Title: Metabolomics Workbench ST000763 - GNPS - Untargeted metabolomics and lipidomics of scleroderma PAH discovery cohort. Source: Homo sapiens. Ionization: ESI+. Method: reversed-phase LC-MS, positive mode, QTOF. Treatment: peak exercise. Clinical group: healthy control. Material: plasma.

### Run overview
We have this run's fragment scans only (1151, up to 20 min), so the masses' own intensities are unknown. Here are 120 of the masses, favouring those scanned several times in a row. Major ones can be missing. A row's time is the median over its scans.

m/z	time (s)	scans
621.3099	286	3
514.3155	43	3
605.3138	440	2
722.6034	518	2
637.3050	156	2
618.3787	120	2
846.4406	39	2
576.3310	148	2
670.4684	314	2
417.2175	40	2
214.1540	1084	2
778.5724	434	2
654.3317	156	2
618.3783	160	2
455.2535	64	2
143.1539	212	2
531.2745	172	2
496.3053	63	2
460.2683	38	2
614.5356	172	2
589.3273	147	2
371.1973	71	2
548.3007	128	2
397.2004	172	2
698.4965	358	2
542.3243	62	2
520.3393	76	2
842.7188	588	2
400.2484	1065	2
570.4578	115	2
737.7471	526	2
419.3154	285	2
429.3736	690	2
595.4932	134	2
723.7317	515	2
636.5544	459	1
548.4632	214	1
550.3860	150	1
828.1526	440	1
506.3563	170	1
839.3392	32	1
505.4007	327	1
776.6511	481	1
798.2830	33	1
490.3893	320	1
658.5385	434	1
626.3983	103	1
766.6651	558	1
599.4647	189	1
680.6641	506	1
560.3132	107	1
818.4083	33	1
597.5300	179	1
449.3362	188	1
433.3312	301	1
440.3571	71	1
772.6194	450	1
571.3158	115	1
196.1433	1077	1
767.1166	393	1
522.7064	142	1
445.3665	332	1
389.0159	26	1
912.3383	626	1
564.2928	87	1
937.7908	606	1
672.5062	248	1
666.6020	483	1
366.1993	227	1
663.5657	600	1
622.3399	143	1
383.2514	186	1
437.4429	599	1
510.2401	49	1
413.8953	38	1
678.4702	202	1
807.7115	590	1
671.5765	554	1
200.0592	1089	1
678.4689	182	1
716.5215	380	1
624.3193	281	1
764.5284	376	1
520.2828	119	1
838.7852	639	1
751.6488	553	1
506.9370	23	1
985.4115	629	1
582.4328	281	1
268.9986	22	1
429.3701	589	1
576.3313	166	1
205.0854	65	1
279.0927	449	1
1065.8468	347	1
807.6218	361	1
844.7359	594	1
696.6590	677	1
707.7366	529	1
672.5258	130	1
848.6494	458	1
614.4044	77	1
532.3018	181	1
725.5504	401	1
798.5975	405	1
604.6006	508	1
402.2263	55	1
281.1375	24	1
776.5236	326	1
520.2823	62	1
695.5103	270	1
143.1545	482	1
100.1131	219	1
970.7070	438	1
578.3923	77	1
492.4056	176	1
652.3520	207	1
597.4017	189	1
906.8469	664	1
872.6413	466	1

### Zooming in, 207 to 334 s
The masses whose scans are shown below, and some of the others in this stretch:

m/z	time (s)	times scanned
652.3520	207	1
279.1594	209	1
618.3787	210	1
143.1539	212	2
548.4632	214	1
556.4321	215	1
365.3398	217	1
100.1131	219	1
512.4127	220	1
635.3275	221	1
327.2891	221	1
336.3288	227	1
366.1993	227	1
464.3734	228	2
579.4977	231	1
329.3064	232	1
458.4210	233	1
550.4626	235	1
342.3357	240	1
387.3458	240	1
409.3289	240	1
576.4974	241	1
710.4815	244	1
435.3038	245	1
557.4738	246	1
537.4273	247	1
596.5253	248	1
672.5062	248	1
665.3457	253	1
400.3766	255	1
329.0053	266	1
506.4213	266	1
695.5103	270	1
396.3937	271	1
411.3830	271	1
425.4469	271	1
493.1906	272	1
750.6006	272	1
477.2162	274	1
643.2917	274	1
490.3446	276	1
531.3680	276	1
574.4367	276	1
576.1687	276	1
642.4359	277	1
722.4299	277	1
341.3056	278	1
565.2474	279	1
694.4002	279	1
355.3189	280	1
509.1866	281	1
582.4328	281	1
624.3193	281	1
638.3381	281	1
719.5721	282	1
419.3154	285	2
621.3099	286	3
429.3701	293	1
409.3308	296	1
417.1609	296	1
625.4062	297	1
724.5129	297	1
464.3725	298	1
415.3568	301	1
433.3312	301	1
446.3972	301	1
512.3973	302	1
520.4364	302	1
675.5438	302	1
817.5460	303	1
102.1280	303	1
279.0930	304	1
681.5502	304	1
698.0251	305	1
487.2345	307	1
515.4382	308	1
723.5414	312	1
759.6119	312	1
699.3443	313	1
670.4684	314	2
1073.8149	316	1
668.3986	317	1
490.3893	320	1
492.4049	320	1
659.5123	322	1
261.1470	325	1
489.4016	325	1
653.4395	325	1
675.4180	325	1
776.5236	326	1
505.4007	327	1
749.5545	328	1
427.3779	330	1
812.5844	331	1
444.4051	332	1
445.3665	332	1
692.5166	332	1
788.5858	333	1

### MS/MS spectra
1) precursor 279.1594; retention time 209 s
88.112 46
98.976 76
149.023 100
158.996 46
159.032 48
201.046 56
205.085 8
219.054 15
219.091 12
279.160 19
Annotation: Likely calcium adduct ion: CaC10H27N2O4+.

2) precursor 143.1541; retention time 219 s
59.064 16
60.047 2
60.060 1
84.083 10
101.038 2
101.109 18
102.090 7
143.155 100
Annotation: Best ion formula, uncertain: C8H19N2+. This ion alone may not settle the call.

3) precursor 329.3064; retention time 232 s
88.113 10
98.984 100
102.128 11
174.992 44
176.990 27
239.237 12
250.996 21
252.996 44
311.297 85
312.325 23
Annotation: C20H41O3+; most likely C20H40O3 as [M+H]+. No structure assigned.

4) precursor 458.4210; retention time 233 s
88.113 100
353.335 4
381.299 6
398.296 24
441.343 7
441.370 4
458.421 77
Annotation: Ranked ion formulas (unconfirmed): C27H56NO4+ 0.12. By mass alone: 88.113 C5H14N+.

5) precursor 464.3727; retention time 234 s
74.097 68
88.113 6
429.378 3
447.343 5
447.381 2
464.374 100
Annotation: Best ion formula, uncertain: C28H50NO4+. Class: Steroids and steroid derivatives. A better scan would help confirm this.
Fragment ions:
- 74.097 C4H12N+
- 88.113 C5H14N+
- 464.374 C28H50NO4+ (precursor)

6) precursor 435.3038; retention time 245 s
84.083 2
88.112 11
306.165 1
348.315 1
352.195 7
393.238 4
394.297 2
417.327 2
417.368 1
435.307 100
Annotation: By mass alone: 88.112 C5H14N+.

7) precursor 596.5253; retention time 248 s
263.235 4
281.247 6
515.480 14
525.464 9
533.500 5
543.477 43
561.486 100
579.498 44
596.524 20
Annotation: Best ion formula, uncertain: C36H70NO5+.
Fragment ions:
- 281.247 C18H33O2+
- 515.480 C35H63O2+
- 525.464 C36H61O2+
- 543.477 C36H63O3+ (loss of 2 H2O + NH3)
- 561.486 C36H65O4+ (loss of H2O + NH3)
- 579.498 C36H67O5+ (loss of NH3)
- 596.524 C36H70NO5+ (precursor)

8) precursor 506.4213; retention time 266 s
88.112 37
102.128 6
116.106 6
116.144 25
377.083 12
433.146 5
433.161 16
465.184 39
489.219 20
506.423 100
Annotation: By mass alone: 116.144 C7H18N+, 102.128 C6H16N+, 88.112 C5H14N+.

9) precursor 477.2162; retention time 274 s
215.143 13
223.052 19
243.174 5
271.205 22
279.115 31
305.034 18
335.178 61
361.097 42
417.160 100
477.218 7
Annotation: Ranked ion formulas (unconfirmed): C29H34O4P+ 0.70. The first would be C29H33O4P as [M+H]+. Under C29H34O4P+: assigned product ions: 417.160 C26H26O3P+, 361.097 C22H18O3P+, 305.034 C18H10O3P+, 271.205 C19H27O+, 243.174 C17H23O+, 223.052 C11H12O3P+, 215.143 C15H19O+.

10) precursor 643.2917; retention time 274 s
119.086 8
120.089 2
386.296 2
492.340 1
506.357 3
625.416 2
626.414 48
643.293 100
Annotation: The ion is C33H50NaO7P2+. This ion alone may not settle the call.

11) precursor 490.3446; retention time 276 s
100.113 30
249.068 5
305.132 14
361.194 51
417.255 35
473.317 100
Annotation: Best ion formula, uncertain: C29H49NO3P+.
Fragment ions:
- 305.132 C17H22O3P+ (loss of C12H27N)
- 361.194 C21H30O3P+ (loss of C8H19N)
- 417.255 C25H38O3P+ (loss of C4H11N)
- 473.317 C29H46O3P+ (loss of NH3)

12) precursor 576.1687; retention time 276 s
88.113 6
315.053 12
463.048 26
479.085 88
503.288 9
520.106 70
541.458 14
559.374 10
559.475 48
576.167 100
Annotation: Mass differences fit C4H8 to 520.106. By mass alone: 88.113 C5H14N+.

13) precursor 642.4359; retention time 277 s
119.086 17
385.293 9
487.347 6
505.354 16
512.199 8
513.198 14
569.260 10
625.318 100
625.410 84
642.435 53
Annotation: Mass differences fit NH3 to 625.410. By mass alone: 119.086 C9H11+.

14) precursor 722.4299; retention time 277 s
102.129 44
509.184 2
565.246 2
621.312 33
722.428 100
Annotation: Ranked ion formulas (unconfirmed): C35H64NO14+ 0.21. By mass alone: 102.129 C6H16N+.

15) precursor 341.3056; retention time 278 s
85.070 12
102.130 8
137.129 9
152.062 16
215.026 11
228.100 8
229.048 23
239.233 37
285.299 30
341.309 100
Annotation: Best ion formula, uncertain: C21H41O3+. A better scan would help confirm this.

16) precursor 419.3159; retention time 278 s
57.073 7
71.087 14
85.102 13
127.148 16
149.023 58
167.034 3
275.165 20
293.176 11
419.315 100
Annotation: Likely Diisononyl phthalate, CC(C)CCCCCCOC(=O)c1ccccc1C(=O)OCCCCCCC(C)C or a close isomer (C26H42O4, [M+H]+). Class: Benzene and substituted derivatives.
Fragment ions:
- 85.102 C6H13+
- 127.148 C9H19+
- 149.023 C8H5O3+
- 167.034 C8H7O4+
- 275.165 C17H23O3+ (loss of C9H20O)
- 293.176 C17H25O4+ (loss of C9H18)
- 419.315 C26H43O4+ (precursor)

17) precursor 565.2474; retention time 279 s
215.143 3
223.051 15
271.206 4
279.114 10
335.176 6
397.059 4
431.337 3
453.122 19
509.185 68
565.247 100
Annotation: Best ion formula, uncertain: C29H43O7P2+.
Fragment ions:
- 215.143 C15H19O+
- 271.206 C19H27O+
- 397.059 C17H19O7P2+ (loss of C12H24)
- 453.122 C21H27O7P2+ (loss of C8H16)
- 509.185 C25H35O7P2+ (loss of C4H8)
- 565.247 C29H43O7P2+ (precursor)

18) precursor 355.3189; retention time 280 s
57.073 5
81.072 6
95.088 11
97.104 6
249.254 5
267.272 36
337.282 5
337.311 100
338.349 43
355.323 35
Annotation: Best ion formula, uncertain: C22H43O3+. This ion alone may not settle the call.
Fragment ions:
- 337.311 C22H41O2+ (loss of H2O)
- 355.323 C22H43O3+ (precursor)

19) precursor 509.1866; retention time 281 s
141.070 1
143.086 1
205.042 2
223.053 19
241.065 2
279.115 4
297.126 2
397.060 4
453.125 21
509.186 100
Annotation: Reads as metal adduct ion.

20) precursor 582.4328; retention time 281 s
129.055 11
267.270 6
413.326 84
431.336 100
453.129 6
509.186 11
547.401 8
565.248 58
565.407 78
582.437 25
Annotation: Best ion formula, uncertain: C33H60NO7+.
Fragment ions:
- 129.055 C6H9O3+
- 267.270 C18H35O+
- 413.326 C24H45O5+ (loss of C9H15NO2)
- 431.336 C24H47O6+ (loss of C9H13NO)
- 547.401 C33H55O6+ (loss of H2O + NH3)
- 565.407 C33H57O7+ (loss of NH3)
- 582.437 C33H60NO7+ (precursor)

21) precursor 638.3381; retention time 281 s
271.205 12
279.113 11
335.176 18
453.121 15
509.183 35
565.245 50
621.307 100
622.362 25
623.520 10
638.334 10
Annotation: Best ion formula, uncertain: C33H54NO7P2+.
Chance of each structure for C33H50O7P2 [M+NH4]+:
- CC(C)(C)c1ccc(OP2OCC3(CO2)COP(=O)(Oc2ccc(C(C)(C)C)cc2C(C)(C)C)OC3)c(C(C)(C)C)c1: 39%
- other: 61%
Fragment ions:
- 271.205 C19H27O+
- 453.121 C21H27O7P2+ (loss of C12H27N)
- 509.183 C25H35O7P2+ (loss of C8H19N)
- 565.245 C29H43O7P2+ (loss of C4H11N)
- 621.307 C33H51O7P2+ (loss of NH3)
- 638.334 C33H54NO7P2+ (precursor)

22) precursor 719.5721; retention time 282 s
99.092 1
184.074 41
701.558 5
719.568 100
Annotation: C39H80N2O7P+; most likely C39H79N2O7P as [M+H]+. No structure assigned.
Fragment ions:
- 184.074 C5H15NO4P+
- 701.558 C39H78N2O6P+ (loss of H2O)
- 719.568 C39H80N2O7P+ (precursor)

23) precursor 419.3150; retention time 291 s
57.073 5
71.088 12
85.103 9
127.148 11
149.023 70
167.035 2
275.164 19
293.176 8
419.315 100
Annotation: Likely Diisononyl phthalate, CC(C)CCCCCCOC(=O)c1ccccc1C(=O)OCCCCCCC(C)C or a close isomer (C26H42O4, [M+H]+). Class: Benzene and substituted derivatives.
Fragment ions:
- 127.148 C9H19+
- 149.023 C8H5O3+
- 275.164 C17H23O3+ (loss of C9H20O)
- 293.176 C17H25O4+ (loss of C9H18)
- 419.315 C26H43O4+ (precursor)

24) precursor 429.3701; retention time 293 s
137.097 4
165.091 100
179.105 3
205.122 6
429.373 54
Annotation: C29H49O2+; most likely C29H48O2 as [M+H]+. No structure assigned. Class: Prenol lipids.
Chance of each structure for C29H48O2 [M+H]+:
- Cc1c(C)c2c(c(C)c1O)CCC(C)(C=CCC(C)CCCC(C)CCCC(C)C)O2: 19%
- Cc1c(C)c2c(c(C)c1O)CCC(C)(CCCC(C)CCCC(C)CCC1CC1C)O2: 5%
- C=C(C)C(CCC(C)CCCC(C)C)CCC1(C)CCc2c(C)c(O)c(C)c(C)c2O1: 4%
- CCCCCCCCCCCCCC=CCC1(C)CCc2c(C)c(O)c(C)c(C)c2O1: 3%
- other: 69%
Fragment ions:
- 165.091 C10H13O2+
- 205.122 C13H17O2+
- 429.373 C29H49O2+ (precursor)

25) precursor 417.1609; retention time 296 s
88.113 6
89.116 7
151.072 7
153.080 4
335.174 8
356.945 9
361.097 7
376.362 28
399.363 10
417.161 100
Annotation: Best ion formula, uncertain: C19H31O6P2+. A better scan would help confirm this.

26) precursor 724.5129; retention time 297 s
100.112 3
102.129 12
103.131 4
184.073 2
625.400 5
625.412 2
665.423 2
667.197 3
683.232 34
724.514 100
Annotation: By mass alone: 102.129 C6H16N+, 100.112 C6H14N+.

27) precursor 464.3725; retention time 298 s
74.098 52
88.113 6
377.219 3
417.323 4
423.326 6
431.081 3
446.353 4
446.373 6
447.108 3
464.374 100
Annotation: Best ion formula, uncertain: C28H50NO4+. A better scan would help confirm this.

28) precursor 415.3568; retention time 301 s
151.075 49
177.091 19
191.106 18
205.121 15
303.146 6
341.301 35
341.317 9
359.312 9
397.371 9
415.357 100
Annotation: The ion is C28H47O2+. A better scan would help confirm this.
Chance of each structure for C28H46O2 [M+H]+:
- CC(C)=CCCC(C)CCCC(C)CCCC1(C)CCc2cc(O)c(C)c(C)c2O1: 12%
- CC(C)=CCCC(C)CCCC(C)CCCC1(C)CCc2c(C)c(O)cc(C)c2O1: 6%
- other: 82%
Fragment ions:
- 151.075 C9H11O2+
- 177.091 C11H13O2+
- 191.106 C12H15O2+
- 415.357 C28H47O2+ (precursor)

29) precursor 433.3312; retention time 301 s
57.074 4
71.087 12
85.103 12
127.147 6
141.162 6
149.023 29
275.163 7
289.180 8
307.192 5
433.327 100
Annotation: By mass alone: 127.147 C9H19+, 85.103 C6H13+.

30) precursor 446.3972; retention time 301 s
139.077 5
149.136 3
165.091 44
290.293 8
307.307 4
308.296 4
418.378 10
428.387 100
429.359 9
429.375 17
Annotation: Best ion formula, uncertain: C29H52NO2+. This ion alone may not settle the call.
Fragment ions:
- 139.077 C8H11O2+
- 165.091 C10H13O2+
- 428.387 C29H50NO+ (loss of H2O)
- 429.375 C29H49O2+ (loss of NH3)

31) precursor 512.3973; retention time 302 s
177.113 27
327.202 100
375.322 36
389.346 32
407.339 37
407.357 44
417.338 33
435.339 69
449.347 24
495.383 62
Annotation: Best ion formula, uncertain: C29H54NO6+. A better scan would help confirm this.

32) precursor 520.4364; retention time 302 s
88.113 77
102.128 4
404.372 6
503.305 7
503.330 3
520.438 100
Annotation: By mass alone: 102.128 C6H16N+, 88.113 C5H14N+.

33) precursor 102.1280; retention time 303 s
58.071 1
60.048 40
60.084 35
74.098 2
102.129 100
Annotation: Best ion formula, uncertain: C6H16N+.

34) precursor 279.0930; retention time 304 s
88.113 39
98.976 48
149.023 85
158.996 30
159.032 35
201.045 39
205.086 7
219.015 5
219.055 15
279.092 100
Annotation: The ion is C18H16OP+. Some main peaks are unassigned, so the spectrum may be mixed.

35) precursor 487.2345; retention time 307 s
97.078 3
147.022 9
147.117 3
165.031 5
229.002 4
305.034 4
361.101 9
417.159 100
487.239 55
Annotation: C24H41O6P2+; most likely C24H40O6P2 as [M+H]+. No structure assigned.
Chance of each structure for C24H40O6P2 [M+H]+:
- CC(C)(C)COP1OCC2(CO1)COP(Oc1ccc(C(C)(C)C)cc1C(C)(C)C)OC2 (in silico): 20%
- other: 80%
Fragment ions:
- 305.034 C11H15O6P2+ (loss of C13H26)
- 417.159 C19H31O6P2+ (loss of C5H10)
- 487.239 C24H41O6P2+ (precursor)

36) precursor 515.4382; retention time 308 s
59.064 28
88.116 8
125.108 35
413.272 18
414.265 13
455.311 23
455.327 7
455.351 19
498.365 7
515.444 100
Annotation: By mass alone: 125.108 C7H13N2+.

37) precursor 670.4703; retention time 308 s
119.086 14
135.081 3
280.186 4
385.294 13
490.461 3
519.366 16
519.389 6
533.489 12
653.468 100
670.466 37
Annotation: Ranked ion formulas (unconfirmed): C37H68NO7S+ 0.15. By mass alone: 119.086 C9H11+.

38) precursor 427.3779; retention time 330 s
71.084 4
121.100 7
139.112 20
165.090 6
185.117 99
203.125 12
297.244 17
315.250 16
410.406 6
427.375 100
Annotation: C26H51O4+; most likely C26H50O4 as [M+H]+. No structure assigned. Class: Fatty Acyls.
Fragment ions:
- 139.112 C9H15O+
- 165.090 C10H13O2+
- 185.117 C10H17O3+
- 297.244 C18H33O3+ (loss of C8H18O)
- 427.375 C26H51O4+ (precursor)

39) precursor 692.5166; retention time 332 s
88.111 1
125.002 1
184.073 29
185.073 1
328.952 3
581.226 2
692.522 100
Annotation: Probably PC 29:0, C37H74NO8P, as [M+H]+. A better scan would help confirm this.
Fragment ions:
- 184.073 C5H15NO4P+
- 692.522 C37H75NO8P+ (precursor)

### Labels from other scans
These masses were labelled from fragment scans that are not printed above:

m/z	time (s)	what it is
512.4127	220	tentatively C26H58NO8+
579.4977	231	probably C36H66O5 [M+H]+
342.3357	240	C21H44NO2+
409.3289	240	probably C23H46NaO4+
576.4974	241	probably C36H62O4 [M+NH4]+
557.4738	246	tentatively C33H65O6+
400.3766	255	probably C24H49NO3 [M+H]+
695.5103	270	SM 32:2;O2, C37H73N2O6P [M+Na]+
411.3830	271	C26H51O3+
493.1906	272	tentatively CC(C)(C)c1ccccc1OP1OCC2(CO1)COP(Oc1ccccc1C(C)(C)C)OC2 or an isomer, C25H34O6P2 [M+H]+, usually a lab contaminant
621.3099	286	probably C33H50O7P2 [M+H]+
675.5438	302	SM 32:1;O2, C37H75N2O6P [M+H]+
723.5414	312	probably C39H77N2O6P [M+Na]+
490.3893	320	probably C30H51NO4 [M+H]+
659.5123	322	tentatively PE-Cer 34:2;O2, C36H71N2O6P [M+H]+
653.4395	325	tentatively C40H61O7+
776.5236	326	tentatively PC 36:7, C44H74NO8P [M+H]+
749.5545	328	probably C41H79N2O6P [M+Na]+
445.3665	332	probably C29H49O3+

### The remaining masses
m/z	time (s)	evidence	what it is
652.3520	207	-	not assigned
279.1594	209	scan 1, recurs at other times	probably a calcium adduct ion (perhaps background, or a peak's tail)
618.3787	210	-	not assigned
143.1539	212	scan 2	tentatively C8H19N2+
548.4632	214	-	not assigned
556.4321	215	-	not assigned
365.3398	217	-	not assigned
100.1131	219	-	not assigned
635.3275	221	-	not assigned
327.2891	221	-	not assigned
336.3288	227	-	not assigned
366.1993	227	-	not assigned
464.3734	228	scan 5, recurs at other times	tentatively C28H50NO4+ (perhaps background, or a peak's tail)
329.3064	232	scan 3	probably C20H40O3 [M+H]+
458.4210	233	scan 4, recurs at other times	not assigned (perhaps background, or a peak's tail)
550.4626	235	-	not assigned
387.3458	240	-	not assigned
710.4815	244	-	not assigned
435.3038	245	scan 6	not assigned
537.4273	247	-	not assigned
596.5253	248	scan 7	tentatively C36H70NO5+
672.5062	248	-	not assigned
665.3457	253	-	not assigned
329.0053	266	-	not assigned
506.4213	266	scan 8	not assigned
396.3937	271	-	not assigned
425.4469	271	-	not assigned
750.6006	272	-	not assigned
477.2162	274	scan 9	not assigned
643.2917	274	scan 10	probably C33H50NaO7P2+
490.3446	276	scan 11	tentatively C29H49NO3P+
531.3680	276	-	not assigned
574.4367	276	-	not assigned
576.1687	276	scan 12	not assigned
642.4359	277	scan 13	not assigned
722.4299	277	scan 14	not assigned
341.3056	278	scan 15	tentatively C21H41O3+
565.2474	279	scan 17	tentatively C29H43O7P2+
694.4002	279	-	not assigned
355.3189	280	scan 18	tentatively C22H43O3+
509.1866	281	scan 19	probably a metal adduct ion
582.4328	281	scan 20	tentatively C33H60NO7+
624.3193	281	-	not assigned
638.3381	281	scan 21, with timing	probably [M+NH4]+ of the molecule that gives 621.3099 (C33H50O7P2)
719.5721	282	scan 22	probably C39H79N2O7P [M+H]+
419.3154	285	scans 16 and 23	likely Diisononyl phthalate or an isomer, C26H42O4 [M+H]+, usually a lab contaminant
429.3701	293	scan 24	probably C29H48O2 [M+H]+
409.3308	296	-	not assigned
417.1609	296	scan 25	tentatively C19H31O6P2+
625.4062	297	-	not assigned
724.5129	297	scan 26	not assigned
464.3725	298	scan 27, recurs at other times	tentatively C28H50NO4+ (perhaps background, or a peak's tail)
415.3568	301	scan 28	probably C28H47O2+
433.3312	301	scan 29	not assigned
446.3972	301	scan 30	tentatively C29H52NO2+
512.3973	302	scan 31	tentatively C29H54NO6+
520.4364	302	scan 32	not assigned
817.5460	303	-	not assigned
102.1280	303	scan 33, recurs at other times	tentatively C6H16N+ (perhaps background, or a peak's tail)
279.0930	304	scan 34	probably C18H16OP+ (the spectrum may be mixed)
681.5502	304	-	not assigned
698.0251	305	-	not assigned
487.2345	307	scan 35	probably C24H40O6P2 [M+H]+
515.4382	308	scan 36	not assigned
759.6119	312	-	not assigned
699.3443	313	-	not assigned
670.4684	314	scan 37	not assigned
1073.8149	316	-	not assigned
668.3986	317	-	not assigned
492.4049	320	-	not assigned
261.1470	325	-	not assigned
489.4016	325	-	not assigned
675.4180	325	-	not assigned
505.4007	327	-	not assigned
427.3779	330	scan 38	probably C26H50O4 [M+H]+
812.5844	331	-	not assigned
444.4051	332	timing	probably [M+NH4]+ of the molecule that gives 427.3779 (C26H50O4)
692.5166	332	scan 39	likely PC 29:0, C37H74NO8P [M+H]+
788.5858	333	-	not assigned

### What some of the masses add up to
- At 286 s, 2 masses probably come from one molecule, C33H50O7P2: 621.3099 [M+H]+ and 638.3381 [M+NH4]+.
- At 330 s, 2 masses probably come from one molecule, C26H50O4: 427.3779 [M+H]+ and 444.4051 [M+NH4]+.